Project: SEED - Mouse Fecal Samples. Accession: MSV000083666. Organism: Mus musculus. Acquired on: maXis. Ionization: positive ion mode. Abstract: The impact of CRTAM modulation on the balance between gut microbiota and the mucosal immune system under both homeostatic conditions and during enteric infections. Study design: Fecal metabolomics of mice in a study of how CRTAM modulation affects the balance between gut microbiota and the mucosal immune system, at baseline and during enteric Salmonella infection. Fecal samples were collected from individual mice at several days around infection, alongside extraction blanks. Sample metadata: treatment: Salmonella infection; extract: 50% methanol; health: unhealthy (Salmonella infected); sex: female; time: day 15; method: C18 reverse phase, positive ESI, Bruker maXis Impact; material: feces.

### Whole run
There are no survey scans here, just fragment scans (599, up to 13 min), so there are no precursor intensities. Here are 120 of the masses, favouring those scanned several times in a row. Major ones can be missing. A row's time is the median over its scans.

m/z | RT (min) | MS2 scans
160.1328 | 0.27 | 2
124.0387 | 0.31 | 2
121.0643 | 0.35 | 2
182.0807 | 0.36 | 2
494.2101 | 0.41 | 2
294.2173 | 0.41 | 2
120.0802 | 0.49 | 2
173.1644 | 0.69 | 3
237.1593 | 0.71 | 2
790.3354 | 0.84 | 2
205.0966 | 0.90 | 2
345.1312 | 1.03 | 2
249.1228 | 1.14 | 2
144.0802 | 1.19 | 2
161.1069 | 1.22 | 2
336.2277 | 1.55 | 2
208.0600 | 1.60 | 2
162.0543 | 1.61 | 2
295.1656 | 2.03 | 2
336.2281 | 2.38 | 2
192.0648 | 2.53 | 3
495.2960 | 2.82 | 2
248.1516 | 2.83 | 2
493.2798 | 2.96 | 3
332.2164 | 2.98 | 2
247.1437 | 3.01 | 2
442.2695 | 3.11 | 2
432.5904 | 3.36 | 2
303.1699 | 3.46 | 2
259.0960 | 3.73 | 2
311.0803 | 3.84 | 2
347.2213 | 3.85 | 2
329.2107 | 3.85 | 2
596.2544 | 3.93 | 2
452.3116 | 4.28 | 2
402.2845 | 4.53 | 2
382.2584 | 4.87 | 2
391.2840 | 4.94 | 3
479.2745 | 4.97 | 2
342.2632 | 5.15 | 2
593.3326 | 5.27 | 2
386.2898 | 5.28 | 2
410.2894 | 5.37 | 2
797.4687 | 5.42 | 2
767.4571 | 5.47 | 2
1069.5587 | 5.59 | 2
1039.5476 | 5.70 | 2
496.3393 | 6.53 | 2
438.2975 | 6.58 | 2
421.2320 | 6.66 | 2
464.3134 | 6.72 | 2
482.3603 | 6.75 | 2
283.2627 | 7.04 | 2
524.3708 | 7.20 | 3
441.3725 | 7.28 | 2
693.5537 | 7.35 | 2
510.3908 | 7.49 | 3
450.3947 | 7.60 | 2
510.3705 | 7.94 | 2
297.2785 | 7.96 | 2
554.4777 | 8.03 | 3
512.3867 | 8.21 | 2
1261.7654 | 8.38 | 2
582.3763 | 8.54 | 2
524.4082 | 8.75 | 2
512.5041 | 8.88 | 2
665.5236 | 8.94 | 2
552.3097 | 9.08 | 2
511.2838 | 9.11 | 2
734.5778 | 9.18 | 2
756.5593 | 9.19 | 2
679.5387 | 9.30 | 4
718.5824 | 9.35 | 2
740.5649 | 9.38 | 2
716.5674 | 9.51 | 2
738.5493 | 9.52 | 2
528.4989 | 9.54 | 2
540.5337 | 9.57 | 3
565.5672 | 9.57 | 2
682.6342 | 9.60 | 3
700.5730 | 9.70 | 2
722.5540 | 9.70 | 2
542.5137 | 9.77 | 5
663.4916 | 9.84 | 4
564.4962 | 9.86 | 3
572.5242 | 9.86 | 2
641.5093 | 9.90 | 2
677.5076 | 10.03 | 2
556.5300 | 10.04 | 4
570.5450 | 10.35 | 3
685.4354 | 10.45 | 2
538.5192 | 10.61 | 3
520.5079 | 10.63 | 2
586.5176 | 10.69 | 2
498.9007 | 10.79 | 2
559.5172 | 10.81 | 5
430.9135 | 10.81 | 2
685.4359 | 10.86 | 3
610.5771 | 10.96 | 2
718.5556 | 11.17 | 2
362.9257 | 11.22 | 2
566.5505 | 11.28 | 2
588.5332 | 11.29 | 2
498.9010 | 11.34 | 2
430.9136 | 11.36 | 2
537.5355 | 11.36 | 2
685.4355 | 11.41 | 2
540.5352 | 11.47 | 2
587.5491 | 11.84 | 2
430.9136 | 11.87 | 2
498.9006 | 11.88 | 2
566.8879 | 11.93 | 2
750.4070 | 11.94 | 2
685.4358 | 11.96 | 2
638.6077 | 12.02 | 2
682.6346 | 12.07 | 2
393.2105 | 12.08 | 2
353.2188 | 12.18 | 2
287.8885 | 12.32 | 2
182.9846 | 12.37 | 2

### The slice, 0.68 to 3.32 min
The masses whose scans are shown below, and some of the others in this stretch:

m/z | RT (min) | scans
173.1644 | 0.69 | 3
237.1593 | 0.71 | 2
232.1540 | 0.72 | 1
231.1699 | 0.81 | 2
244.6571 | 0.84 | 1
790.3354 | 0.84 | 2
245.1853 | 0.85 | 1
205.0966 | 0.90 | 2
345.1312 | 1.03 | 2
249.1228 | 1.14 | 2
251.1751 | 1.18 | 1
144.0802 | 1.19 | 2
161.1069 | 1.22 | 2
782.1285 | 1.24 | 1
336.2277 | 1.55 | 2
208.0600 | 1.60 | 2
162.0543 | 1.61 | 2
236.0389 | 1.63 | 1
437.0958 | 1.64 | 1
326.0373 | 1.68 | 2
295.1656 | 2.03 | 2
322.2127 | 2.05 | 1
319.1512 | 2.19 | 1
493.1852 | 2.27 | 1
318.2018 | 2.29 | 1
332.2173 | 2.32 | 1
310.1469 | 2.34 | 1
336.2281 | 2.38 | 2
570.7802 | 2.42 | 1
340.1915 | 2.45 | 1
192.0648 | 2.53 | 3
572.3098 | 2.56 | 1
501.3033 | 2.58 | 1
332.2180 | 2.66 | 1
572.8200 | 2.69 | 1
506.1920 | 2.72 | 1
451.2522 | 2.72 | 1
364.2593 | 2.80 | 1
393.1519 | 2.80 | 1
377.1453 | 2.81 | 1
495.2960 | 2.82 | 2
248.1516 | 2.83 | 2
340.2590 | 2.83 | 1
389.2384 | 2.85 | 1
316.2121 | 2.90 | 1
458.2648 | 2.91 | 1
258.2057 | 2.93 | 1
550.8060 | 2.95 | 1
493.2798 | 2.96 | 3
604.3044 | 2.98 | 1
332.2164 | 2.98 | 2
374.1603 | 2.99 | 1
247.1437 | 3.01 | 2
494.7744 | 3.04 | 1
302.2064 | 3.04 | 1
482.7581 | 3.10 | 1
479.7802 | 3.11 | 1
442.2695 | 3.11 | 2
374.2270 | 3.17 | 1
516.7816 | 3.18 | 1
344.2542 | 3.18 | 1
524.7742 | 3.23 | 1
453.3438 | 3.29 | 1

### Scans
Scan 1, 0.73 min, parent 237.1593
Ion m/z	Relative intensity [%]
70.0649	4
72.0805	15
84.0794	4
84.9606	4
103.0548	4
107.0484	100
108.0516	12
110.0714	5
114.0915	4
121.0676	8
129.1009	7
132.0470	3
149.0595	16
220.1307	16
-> [M+H]+ of C13H20N2O2, probably N-(4-aminobutyl)-3-(4-hydroxyphenyl)propanimidic acid, NCCCCNC(=O)CCc1ccc(O)cc1. (p = 0.73).
Chance of each structure for C13H20N2O2 [M+H]+:
N-(4-aminobutyl)-3-(4-hydroxyphenyl)propanimidic acid, NCCCCNC(=O)CCc1ccc(O)cc1 73%
something else 27%
Assigned peaks:
149.0595 C9H9O2+
129.1009 C6H13N2O+
114.0915 C6H12NO+
107.0484 C7H7O+ hydroxybenzyl
72.0805 C4H10N+

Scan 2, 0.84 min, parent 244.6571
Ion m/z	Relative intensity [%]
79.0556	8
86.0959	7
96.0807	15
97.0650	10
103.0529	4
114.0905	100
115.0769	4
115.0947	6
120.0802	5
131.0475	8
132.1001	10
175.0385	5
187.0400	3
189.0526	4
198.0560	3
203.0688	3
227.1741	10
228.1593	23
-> No confident match or formula.

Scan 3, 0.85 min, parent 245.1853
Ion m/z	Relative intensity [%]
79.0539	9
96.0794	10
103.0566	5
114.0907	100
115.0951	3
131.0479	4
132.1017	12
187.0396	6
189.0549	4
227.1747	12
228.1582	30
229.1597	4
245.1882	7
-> [M+H]+ of C12H24N2O3, probably N-(6-aminohexanoyl)-6-aminohexanoic acid, NCCCCCC(=O)NCCCCCC(=O)O. (p = 0.72). Class: Fatty Acyls.
Chance of each structure for C12H24N2O3 [M+H]+:
N-(6-aminohexanoyl)-6-aminohexanoic acid, NCCCCCC(=O)NCCCCCC(=O)O 72%
something else 28%
Assigned peaks:
228.1582 C12H22NO3+
227.1747 C12H23N2O2+
132.1017 C6H14NO2+
131.0479 C9H7O+
114.0907 C6H12NO+
96.0794 C6H10N+
79.0539 C6H7+

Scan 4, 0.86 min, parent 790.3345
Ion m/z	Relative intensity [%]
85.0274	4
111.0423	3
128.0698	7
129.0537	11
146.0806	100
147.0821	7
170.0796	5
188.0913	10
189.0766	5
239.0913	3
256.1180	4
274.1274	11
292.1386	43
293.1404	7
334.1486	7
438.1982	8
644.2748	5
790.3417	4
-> By mass alone: 146.0806 C6H12NO3+, 128.0698 C6H10NO2+.

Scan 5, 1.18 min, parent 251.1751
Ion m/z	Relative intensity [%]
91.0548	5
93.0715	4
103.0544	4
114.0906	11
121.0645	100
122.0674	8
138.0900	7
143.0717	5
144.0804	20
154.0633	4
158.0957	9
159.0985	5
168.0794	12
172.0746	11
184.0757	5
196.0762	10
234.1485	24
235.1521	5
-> Likely formula C14H22N2O2 ([M+H]+, ion C14H23N2O2+). (p = 0.77).
Assigned peaks:
234.1485 C14H20NO2+
158.0957 C11H12N+
138.0900 C8H12NO+
121.0645 C8H9O+
114.0906 C6H12NO+
103.0544 C8H7+

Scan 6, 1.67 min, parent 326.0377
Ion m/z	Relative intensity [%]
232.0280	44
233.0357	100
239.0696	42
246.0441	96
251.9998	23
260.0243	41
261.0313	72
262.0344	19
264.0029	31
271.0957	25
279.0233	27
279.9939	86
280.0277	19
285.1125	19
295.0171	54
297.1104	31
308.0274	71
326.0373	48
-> [M+H]+ of C11H11N5O3S2, probably Urothion, CSc1c(C(O)CO)sc2nc3nc(N)[nH]c(=O)c3nc12. (p = 0.76).
Chance of each structure for C11H11N5O3S2 [M+H]+:
Urothion, CSc1c(C(O)CO)sc2nc3nc(N)[nH]c(=O)c3nc12 76%
something else 24%
Assigned peaks:
326.0373 C11H12N5O3S2+ (precursor)
295.0171 C10H9N5O2S2+•
279.9939 C9H6N5O2S2+
279.0233 C10H9N5OS2+•
261.0313 C10H7N5O2S+•
251.9998 C8H6N5OS2+
246.0441 C10H8N5OS+
233.0357 C9H7N5OS+•
232.0280 C9H6N5OS+

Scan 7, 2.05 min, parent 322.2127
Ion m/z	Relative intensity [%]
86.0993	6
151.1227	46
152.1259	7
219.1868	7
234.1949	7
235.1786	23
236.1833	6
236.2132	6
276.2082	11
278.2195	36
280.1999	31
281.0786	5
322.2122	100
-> Ion formula probably C17H28N3O3+. (p = 0.77).
Chance of each structure for C17H27N3O3 [M+H]+:
CC(=O)NC(CCCCNCCCCc1cccnc1)C(=O)O (in silico) 16%
something else 84%
Assigned peaks:
322.2122 C17H28N3O3+ (precursor)
280.1999 C15H26N3O2+
235.1786 C14H23N2O+
234.1949 C14H24N3+
151.1227 C9H15N2+

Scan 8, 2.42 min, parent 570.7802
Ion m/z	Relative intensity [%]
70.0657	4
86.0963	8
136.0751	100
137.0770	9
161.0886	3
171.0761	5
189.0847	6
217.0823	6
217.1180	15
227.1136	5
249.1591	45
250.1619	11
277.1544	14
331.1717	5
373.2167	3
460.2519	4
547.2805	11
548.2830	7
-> By mass alone: 136.0751 C8H10NO+, 86.0963 C5H12N+. Commonly read as 136.0751 (tyrosine immonium), though other structures fit.

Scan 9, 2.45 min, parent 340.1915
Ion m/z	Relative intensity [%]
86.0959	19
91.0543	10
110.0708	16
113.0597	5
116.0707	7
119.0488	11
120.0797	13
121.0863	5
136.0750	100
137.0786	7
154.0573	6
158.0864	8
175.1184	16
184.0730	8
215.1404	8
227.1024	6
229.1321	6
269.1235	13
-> By mass alone: 136.0750 C8H10NO+, 120.0797 C8H10N+, 116.0707 C5H10NO2+, 113.0597 C6H9O2+, 110.0708 C5H8N3+, 91.0543 C7H7+, 86.0959 C5H12N+. Commonly read as 136.0750 (tyrosine immonium), 110.0708 (histidine immonium), though other structures fit.

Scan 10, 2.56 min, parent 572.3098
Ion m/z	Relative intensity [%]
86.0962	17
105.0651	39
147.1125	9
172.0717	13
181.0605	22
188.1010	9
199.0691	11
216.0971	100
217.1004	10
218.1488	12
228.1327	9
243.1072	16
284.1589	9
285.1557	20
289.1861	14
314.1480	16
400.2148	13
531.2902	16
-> By mass alone: 147.1125 C6H15N2O2+, 105.0651 C3H9N2O2+, 86.0962 C5H12N+. Commonly read as 86.0962 (leucine or isoleucine immonium), though other structures fit.

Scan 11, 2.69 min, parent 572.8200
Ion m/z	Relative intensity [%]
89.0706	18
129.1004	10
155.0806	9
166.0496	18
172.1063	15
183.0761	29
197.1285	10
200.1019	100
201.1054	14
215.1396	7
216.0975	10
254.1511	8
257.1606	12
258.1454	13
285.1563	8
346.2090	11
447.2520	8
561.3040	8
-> By mass alone: 155.0806 C7H11N2O2+, 89.0706 C3H9N2O+.

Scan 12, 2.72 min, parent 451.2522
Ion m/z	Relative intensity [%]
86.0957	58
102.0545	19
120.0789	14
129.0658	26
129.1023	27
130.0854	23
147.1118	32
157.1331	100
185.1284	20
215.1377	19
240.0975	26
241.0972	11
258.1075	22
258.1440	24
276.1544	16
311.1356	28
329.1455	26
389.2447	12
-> Ion formula probably C20H36N4NaO6+. Another ion of the same compound would help confirm this. (p = 0.64).
Assigned peaks:
329.1455 C13H21N4O6+
311.1356 C15H21NO6+•
276.1544 C11H22N3O5+
258.1440 C11H20N3O4+
258.1075 C10H16N3O5+
215.1377 C10H19N2O3+
157.1331 C8H17N2O+
147.1118 C6H15N2O2+
130.0854 C6H12NO2+
129.1023 C6H13N2O+
129.0658 C5H9N2O2+
102.0545 C4H8NO2+
86.0957 C5H12N+

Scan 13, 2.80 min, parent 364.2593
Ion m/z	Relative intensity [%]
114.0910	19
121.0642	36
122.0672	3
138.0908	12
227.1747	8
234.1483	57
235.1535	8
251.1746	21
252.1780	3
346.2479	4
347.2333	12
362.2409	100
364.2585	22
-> Ion formula probably C20H34N3O3+. (p = 0.87).
Assigned peaks:
364.2585 C20H34N3O3+ (precursor)
346.2479 C20H32N3O2+
251.1746 C14H23N2O2+
234.1483 C14H20NO2+
227.1747 C12H23N2O2+
138.0908 C8H12NO+
121.0642 C8H9O+
114.0910 C6H12NO+

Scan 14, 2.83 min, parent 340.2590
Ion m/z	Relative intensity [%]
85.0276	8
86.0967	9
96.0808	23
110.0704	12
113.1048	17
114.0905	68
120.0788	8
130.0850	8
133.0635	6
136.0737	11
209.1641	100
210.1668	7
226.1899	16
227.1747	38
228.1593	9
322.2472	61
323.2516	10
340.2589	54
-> [M+H]+ of C18H33N3O3, probably O=C1CCCCCNC(=O)CCCCCNC(=O)CCCCCN1. (p = 0.72). Class: Lactams.
Chance of each structure for C18H33N3O3 [M+H]+:
O=C1CCCCCNC(=O)CCCCCNC(=O)CCCCCN1 72%
something else 28%
Assigned peaks:
340.2589 C18H34N3O3+ (precursor)
322.2472 C18H32N3O2+
228.1593 C12H22NO3+
227.1747 C12H23N2O2+
226.1899 C12H24N3O+
209.1641 C12H21N2O+
133.0635 C9H9O+
130.0850 C6H12NO2+
114.0905 C6H12NO+
110.0704 C5H8N3+
96.0808 C6H10N+
86.0967 C5H12N+
85.0276 C4H5O2+

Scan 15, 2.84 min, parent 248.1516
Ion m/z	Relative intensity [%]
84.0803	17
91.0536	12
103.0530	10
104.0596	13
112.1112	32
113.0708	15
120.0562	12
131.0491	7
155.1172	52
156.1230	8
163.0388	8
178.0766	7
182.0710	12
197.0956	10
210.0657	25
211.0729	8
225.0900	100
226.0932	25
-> By mass alone: 155.1172 C8H15N2O+, 113.0708 C5H9N2O+, 112.1112 C7H14N+, 84.0803 C5H10N+. Commonly read as 84.0803 (lysine or pipecolate immonium), though other structures fit.

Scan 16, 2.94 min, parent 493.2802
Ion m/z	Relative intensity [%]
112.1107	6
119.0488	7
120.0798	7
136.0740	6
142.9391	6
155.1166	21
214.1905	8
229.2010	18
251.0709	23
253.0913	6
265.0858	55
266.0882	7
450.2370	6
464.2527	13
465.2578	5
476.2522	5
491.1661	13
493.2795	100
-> Likely formula C28H36N4O4 ([M+H]+, ion C28H37N4O4+). (p = 0.90).
Chance of each structure for C28H36N4O4 [M+H]+:
O=C1C2c3cc(ccc3OC2c2ccc(O)cc2)C2CC(O)=NCCCN1CCCCNCCCN2 27%
O=C1CC2NCCCNCCCCN(CCCN1)C(=O)C=Cc1ccc(O)c(c1)Oc1ccc2cc1 15%
O=C1CC2NCCCNCCCCN(CCCN1)C(=O)C1c3c(cccc32)OC1c1ccc(O)cc1 14%
something else 44%
Assigned peaks:
493.2795 C28H37N4O4+ (precursor)
476.2522 C28H34N3O4+
464.2527 C27H34N3O4+
450.2370 C26H32N3O4+
265.0858 C17H13O3+
253.0913 C10H13N4O4+
229.2010 C11H25N4O+
214.1905 C11H24N3O+
155.1166 C8H15N2O+
136.0740 C6H8N4+•
120.0798 C8H10N+
119.0488 C8H7O+
112.1107 C7H14N+

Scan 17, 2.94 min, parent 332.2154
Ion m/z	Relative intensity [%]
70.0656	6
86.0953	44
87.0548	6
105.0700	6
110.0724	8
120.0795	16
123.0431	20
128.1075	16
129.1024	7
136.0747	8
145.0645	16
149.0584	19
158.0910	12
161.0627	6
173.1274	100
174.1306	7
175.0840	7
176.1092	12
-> By mass alone: 158.0910 C6H12N3O2+, 129.1024 C6H13N2O+, 120.0795 C8H10N+, 105.0700 C8H9+, 87.0548 C3H7N2O+, 86.0953 C5H12N+. Commonly read as 120.0795 (phenylalanine immonium), 86.0953 (leucine or isoleucine immonium), though other structures fit.

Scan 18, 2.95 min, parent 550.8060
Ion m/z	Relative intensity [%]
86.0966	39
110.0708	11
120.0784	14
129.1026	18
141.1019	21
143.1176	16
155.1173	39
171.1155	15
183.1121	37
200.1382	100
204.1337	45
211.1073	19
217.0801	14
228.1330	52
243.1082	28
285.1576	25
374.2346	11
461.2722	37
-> By mass alone: 171.1155 C13H15+, 155.1173 C8H15N2O+, 143.1176 C7H15N2O+, 141.1019 C7H13N2O+, 110.0708 C5H8N3+, 86.0966 C5H12N+. Commonly read as 86.0966 (leucine or isoleucine immonium), though other structures fit.

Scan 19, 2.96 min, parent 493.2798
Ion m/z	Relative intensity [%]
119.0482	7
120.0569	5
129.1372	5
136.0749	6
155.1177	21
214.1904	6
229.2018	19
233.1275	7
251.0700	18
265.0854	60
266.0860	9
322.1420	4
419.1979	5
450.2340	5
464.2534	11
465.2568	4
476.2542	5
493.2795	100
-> Tentatively O=C1C2c3cc(ccc3OC2c2ccc(O)cc2)C2CC(O)=NCCCN1CCCCNCCCN2 or a related isomer (C28H36N4O4, [M+H]+). (p = 0.51).
Chance of each structure for C28H36N4O4 [M+H]+:
O=C1C2c3cc(ccc3OC2c2ccc(O)cc2)C2CC(O)=NCCCN1CCCCNCCCN2 35%
O=C1CC2NCCCNCCCCN(CCCN1)C(=O)C=Cc1ccc(O)c(c1)Oc1ccc2cc1 12%
O=C1CC2NCCCNCCCCN(CCCN1)C(=O)C1c3c(cccc32)OC1c1ccc(O)cc1 11%
O=C1CC2NCCCCNCCCN(CCCN1)C(=O)C1c3cc2ccc3OC1c1ccc(O)cc1 6%
something else 36%
Assigned peaks:
493.2795 C28H37N4O4+ (precursor)
476.2542 C28H34N3O4+
464.2534 C27H34N3O4+
322.1420 C20H20NO3+
265.0854 C17H13O3+
251.0700 C16H11O3+
233.1275 C13H17N2O2+
229.2018 C11H25N4O+
214.1904 C11H24N3O+
155.1177 C8H15N2O+
136.0749 C8H10NO+
129.1372 C7H17N2+
119.0482 C8H7O+

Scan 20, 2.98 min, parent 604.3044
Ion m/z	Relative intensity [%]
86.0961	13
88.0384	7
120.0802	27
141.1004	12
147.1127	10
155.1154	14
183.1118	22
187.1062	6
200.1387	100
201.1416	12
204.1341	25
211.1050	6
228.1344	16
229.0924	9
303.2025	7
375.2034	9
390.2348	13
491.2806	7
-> By mass alone: 120.0802 C8H10N+, 88.0384 C3H6NO2+, 86.0961 C5H12N+. Commonly read as 120.0802 (phenylalanine immonium), though other structures fit.

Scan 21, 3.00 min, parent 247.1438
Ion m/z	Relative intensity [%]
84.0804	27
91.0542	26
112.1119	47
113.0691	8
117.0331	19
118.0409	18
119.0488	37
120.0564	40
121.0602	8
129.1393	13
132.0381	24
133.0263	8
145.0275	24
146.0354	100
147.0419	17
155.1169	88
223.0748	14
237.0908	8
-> Tentative formulas, best first: C14H19N2O2+ 0.64. Under C14H19N2O2+: assigned product ions: 155.1169 C8H15N2O+, 145.0275 C9H5O2+, 119.0488 C8H7O+, 117.0331 C8H5O+, 112.1119 C7H14N+, 91.0542 C7H7+, 84.0804 C5H10N+.

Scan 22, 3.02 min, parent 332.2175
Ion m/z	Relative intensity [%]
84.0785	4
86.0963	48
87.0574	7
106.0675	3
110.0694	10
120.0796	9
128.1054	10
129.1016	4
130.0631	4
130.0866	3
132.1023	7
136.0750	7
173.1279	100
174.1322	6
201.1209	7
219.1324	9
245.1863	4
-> Likely formula C15H29N3O5 ([M+H]+, ion C15H30N3O5+). (p = 0.90). Class: Carboxylic acids and derivatives. This scan alone may not settle the call.
Chance of each structure for C15H29N3O5 [M+H]+:
Ser-Leu-Leu, CC(C)CC(NC(=O)C(CC(C)C)NC(=O)C(N)CO)C(=O)O 6%
Ser-Leu-Ile, CCC(C)C(NC(=O)C(CC(C)C)NC(=O)C(N)CO)C(=O)O 4%
Ser-Ile-Ile, CCC(C)C(NC(=O)C(NC(=O)C(N)CO)C(C)CC)C(=O)O 4%
Ser-Ile-Leu, CCC(C)C(NC(=O)C(N)CO)C(=O)NC(CC(C)C)C(=O)O 3%
something else 83%
Assigned peaks:
219.1324 C9H19N2O4+
173.1279 C8H17N2O2+
136.0750 C8H10NO+
132.1023 C6H14NO2+
120.0796 C8H10N+
86.0963 C5H12N+

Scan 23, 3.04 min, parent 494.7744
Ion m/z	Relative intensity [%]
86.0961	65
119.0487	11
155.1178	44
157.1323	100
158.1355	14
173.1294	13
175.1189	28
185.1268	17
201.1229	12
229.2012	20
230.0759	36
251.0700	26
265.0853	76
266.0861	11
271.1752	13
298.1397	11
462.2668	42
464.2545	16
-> By mass alone: 155.1178 C8H15N2O+, 86.0961 C5H12N+. Commonly read as 86.0961 (leucine or isoleucine immonium), though other structures fit.

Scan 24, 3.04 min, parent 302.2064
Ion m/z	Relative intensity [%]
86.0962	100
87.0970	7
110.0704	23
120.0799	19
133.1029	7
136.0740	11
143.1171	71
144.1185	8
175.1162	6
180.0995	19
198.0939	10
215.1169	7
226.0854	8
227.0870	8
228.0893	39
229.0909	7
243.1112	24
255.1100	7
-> Ion formula probably C14H28N3O4+. (p = 0.52).
Chance of each structure for C14H27N3O4 [M+H]+:
Gly-Ile-Ile, CCC(C)C(NC(=O)C(NC(=O)CN)C(C)CC)C(=O)O 15%
CC(C)CC(N)C(=O)NCC(=O)NC(CC(C)C)C(=O)O 7%
Gly-Leu-Ile, CCC(C)C(NC(=O)C(CC(C)C)NC(=O)CN)C(=O)O 5%
Gly-Ile-Leu, CCC(C)C(NC(=O)CN)C(=O)NC(CC(C)C)C(=O)O 5%
something else 68%
Assigned peaks:
143.1171 C7H15N2O+
120.0799 C8H10N+
110.0704 C5H8N3+
86.0962 C5H12N+

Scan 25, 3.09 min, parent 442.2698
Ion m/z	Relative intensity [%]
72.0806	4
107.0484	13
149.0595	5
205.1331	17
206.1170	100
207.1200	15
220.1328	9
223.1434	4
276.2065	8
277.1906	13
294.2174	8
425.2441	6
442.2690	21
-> Likely formula C25H35N3O4 ([M+H]+, ion C25H36N3O4+). (p = 0.88). Class: Phenols.
Chance of each structure for C25H35N3O4 [M+H]+:
NCCCCN(CCCNC(=O)CCc1ccc(O)cc1)C(=O)CCc1ccc(O)cc1 (in silico) 11%
O=C(CCc1ccc(O)cc1)NCCCCNCCCNC(=O)CCc1ccc(O)cc1 (in silico) 5%
something else 84%
Assigned peaks:
442.2690 C25H36N3O4+ (precursor)
277.1906 C16H25N2O2+
276.2065 C16H26N3O+
220.1328 C13H18NO2+
206.1170 C12H16NO2+
205.1331 C12H17N2O+
149.0595 C9H9O2+
107.0484 C7H7O+
72.0806 C4H10N+

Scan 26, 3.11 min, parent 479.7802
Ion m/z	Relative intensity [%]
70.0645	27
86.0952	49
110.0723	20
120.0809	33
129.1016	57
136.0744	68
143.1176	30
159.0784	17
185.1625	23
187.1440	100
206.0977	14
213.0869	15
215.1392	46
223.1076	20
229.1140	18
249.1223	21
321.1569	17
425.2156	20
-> By mass alone: 143.1176 C7H15N2O+, 129.1016 C6H13N2O+, 120.0809 C8H10N+, 70.0645 C4H8N+. Commonly read as 120.0809 (phenylalanine immonium), 70.0645 (proline immonium), though other structures fit.

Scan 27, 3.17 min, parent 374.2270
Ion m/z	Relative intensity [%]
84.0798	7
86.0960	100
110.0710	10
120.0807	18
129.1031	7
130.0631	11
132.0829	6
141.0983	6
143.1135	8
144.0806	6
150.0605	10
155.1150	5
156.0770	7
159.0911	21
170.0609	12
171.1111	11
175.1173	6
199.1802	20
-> Likely formula C17H31N3O6 ([M+H]+, ion C17H32N3O6+). This scan alone may not settle the call. (p = 0.71).
Chance of each structure for C17H31N3O6 [M+H]+:
Leu-Leu-Glu, CC(C)CC(N)C(=O)NC(CC(C)C)C(=O)NC(CCC(=O)O)C(=O)O 15%
Ile-Ile-Glu, CCC(C)C(N)C(=O)NC(C(=O)NC(CCC(=O)O)C(=O)O)C(C)CC 12%
Leu-Ile-Glu, CCC(C)C(NC(=O)C(N)CC(C)C)C(=O)NC(CCC(=O)O)C(=O)O 7%
Ile-Leu-Glu, CCC(C)C(N)C(=O)NC(CC(C)C)C(=O)NC(CCC(=O)O)C(=O)O 6%
something else 60%
Assigned peaks:
199.1802 C11H23N2O+
171.1111 C8H15N2O2+
159.0911 C10H11N2+
144.0806 C10H10N+
120.0807 C8H10N+
110.0710 C5H8N3+
86.0960 C5H12N+
84.0798 C5H10N+

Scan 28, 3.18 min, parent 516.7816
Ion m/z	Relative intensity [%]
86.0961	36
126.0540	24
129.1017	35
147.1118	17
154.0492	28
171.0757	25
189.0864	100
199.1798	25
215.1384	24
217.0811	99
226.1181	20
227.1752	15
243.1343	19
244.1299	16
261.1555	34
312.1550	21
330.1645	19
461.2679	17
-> By mass alone: 171.0757 C7H11N2O3+, 154.0492 C7H8NO3+, 147.1118 C6H15N2O2+, 129.1017 C6H13N2O+, 86.0961 C5H12N+. Commonly read as 86.0961 (leucine or isoleucine immonium), though other structures fit.

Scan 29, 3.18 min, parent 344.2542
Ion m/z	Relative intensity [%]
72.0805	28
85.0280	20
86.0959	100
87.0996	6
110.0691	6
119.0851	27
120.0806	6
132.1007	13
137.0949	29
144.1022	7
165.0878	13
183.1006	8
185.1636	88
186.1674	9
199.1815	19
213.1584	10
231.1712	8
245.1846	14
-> Likely formula C17H33N3O4 ([M+H]+, ion C17H34N3O4+). (p = 0.99).
Assigned peaks:
245.1846 C12H25N2O3+
213.1584 C11H21N2O2+
185.1636 C10H21N2O+
183.1006 C10H15O3+
144.1022 C7H14NO2+
137.0949 C9H13O+
132.1007 C6H14NO2+
120.0806 C8H10N+
119.0851 C9H11+
86.0959 C5H12N+
85.0280 C4H5O2+
72.0805 C4H10N+

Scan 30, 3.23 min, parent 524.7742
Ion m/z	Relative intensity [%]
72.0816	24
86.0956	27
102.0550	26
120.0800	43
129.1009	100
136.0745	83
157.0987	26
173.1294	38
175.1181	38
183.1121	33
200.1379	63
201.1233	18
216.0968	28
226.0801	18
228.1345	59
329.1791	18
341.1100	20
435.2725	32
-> By mass alone: 120.0800 C8H10N+, 102.0550 C4H8NO2+, 86.0956 C5H12N+. Commonly read as 120.0800 (phenylalanine immonium), 86.0956 (leucine or isoleucine immonium), though other structures fit.

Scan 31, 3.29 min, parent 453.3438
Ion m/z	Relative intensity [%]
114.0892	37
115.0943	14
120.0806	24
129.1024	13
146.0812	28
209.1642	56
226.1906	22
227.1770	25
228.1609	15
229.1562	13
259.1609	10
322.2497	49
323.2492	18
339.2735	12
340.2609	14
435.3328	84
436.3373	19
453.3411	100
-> The ion is C24H45N4O4+. This scan alone may not settle the call. (p = 0.91).
Assigned peaks:
453.3411 C24H45N4O4+ (precursor)
435.3328 C24H43N4O3+
339.2735 C18H35N4O2+
322.2497 C20H34O3+•
229.1562 C14H19N3+•
228.1609 C15H20N2+•
226.1906 C12H24N3O+
209.1642 C12H21N2O+
146.0812 C6H12NO3+
129.1024 C6H13N2O+
120.0806 C8H10N+

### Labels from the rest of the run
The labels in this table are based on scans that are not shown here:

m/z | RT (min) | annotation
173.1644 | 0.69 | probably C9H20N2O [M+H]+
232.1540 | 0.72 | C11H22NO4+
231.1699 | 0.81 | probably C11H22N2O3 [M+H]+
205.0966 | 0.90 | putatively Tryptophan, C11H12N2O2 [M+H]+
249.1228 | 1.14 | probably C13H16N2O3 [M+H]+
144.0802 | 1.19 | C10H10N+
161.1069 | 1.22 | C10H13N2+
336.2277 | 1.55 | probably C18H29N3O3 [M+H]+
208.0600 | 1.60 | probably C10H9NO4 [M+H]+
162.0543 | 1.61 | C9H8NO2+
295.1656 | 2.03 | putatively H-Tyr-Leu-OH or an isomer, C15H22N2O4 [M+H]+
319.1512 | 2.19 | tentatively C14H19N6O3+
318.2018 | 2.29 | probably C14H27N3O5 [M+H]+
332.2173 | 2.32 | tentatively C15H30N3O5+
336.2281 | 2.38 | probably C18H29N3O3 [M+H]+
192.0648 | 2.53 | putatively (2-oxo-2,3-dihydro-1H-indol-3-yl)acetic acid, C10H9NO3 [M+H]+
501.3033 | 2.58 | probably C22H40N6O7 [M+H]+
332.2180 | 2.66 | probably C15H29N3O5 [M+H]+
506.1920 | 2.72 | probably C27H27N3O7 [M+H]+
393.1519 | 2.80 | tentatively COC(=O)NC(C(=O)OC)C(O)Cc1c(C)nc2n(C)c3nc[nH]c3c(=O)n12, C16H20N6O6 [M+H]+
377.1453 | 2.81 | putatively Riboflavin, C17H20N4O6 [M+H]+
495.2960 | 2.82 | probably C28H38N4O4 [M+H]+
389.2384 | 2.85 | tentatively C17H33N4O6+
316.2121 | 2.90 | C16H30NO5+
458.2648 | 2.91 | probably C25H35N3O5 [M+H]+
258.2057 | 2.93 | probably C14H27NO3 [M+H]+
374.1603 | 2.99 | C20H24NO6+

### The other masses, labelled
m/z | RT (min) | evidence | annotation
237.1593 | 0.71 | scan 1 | likely N-(4-aminobutyl)-3-(4-hydroxyphenyl)propanimidic acid, C13H20N2O2 [M+H]+
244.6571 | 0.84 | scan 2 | unknown
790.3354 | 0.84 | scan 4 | unknown
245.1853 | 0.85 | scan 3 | likely N-(6-aminohexanoyl)-6-aminohexanoic acid, C12H24N2O3 [M+H]+, usually a lab contaminant
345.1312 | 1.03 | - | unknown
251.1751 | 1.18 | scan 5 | probably C14H22N2O2 [M+H]+
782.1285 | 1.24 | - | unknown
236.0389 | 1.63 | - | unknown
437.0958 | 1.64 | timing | probably [2M+Na]+ of the molecule that gives 208.0600 (C10H9NO4)
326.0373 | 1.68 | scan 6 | likely Urothion, C11H11N5O3S2 [M+H]+
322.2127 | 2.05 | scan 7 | tentatively C17H28N3O3+
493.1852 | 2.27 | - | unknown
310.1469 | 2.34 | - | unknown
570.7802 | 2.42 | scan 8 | unknown
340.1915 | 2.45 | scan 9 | unknown
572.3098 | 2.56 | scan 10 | unknown
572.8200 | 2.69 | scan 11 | unknown
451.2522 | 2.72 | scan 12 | tentatively C20H36N4NaO6+
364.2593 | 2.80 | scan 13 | tentatively C20H34N3O3+
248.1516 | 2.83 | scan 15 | unknown
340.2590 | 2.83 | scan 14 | likely O=C1CCCCCNC(=O)CCCCCNC(=O)CCCCCN1, C18H33N3O3 [M+H]+, usually a lab contaminant
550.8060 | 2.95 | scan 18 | unknown
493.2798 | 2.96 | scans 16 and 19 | tentatively O=C1C2c3cc(ccc3OC2c2ccc(O)cc2)C2CC(O)=NCCCN1CCCCNCCCN2 or an isomer, C28H36N4O4 [M+H]+
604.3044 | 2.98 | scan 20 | unknown
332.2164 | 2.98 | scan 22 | probably C15H29N3O5 [M+H]+
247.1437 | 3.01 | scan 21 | unknown
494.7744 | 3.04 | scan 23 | unknown
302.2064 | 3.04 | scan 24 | tentatively C14H28N3O4+
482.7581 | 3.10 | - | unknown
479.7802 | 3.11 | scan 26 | unknown
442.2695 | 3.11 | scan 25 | probably C25H35N3O4 [M+H]+
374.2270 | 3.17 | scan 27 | probably C17H31N3O6 [M+H]+
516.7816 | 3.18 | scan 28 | unknown
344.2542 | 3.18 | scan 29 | probably C17H33N3O4 [M+H]+
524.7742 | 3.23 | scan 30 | unknown
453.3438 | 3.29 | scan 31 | probably C24H45N4O4+

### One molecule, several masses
- At 1.60 min, 2 masses probably come from one molecule, C10H9NO4: 208.0600 [M+H]+ and 437.0958 [2M+Na]+.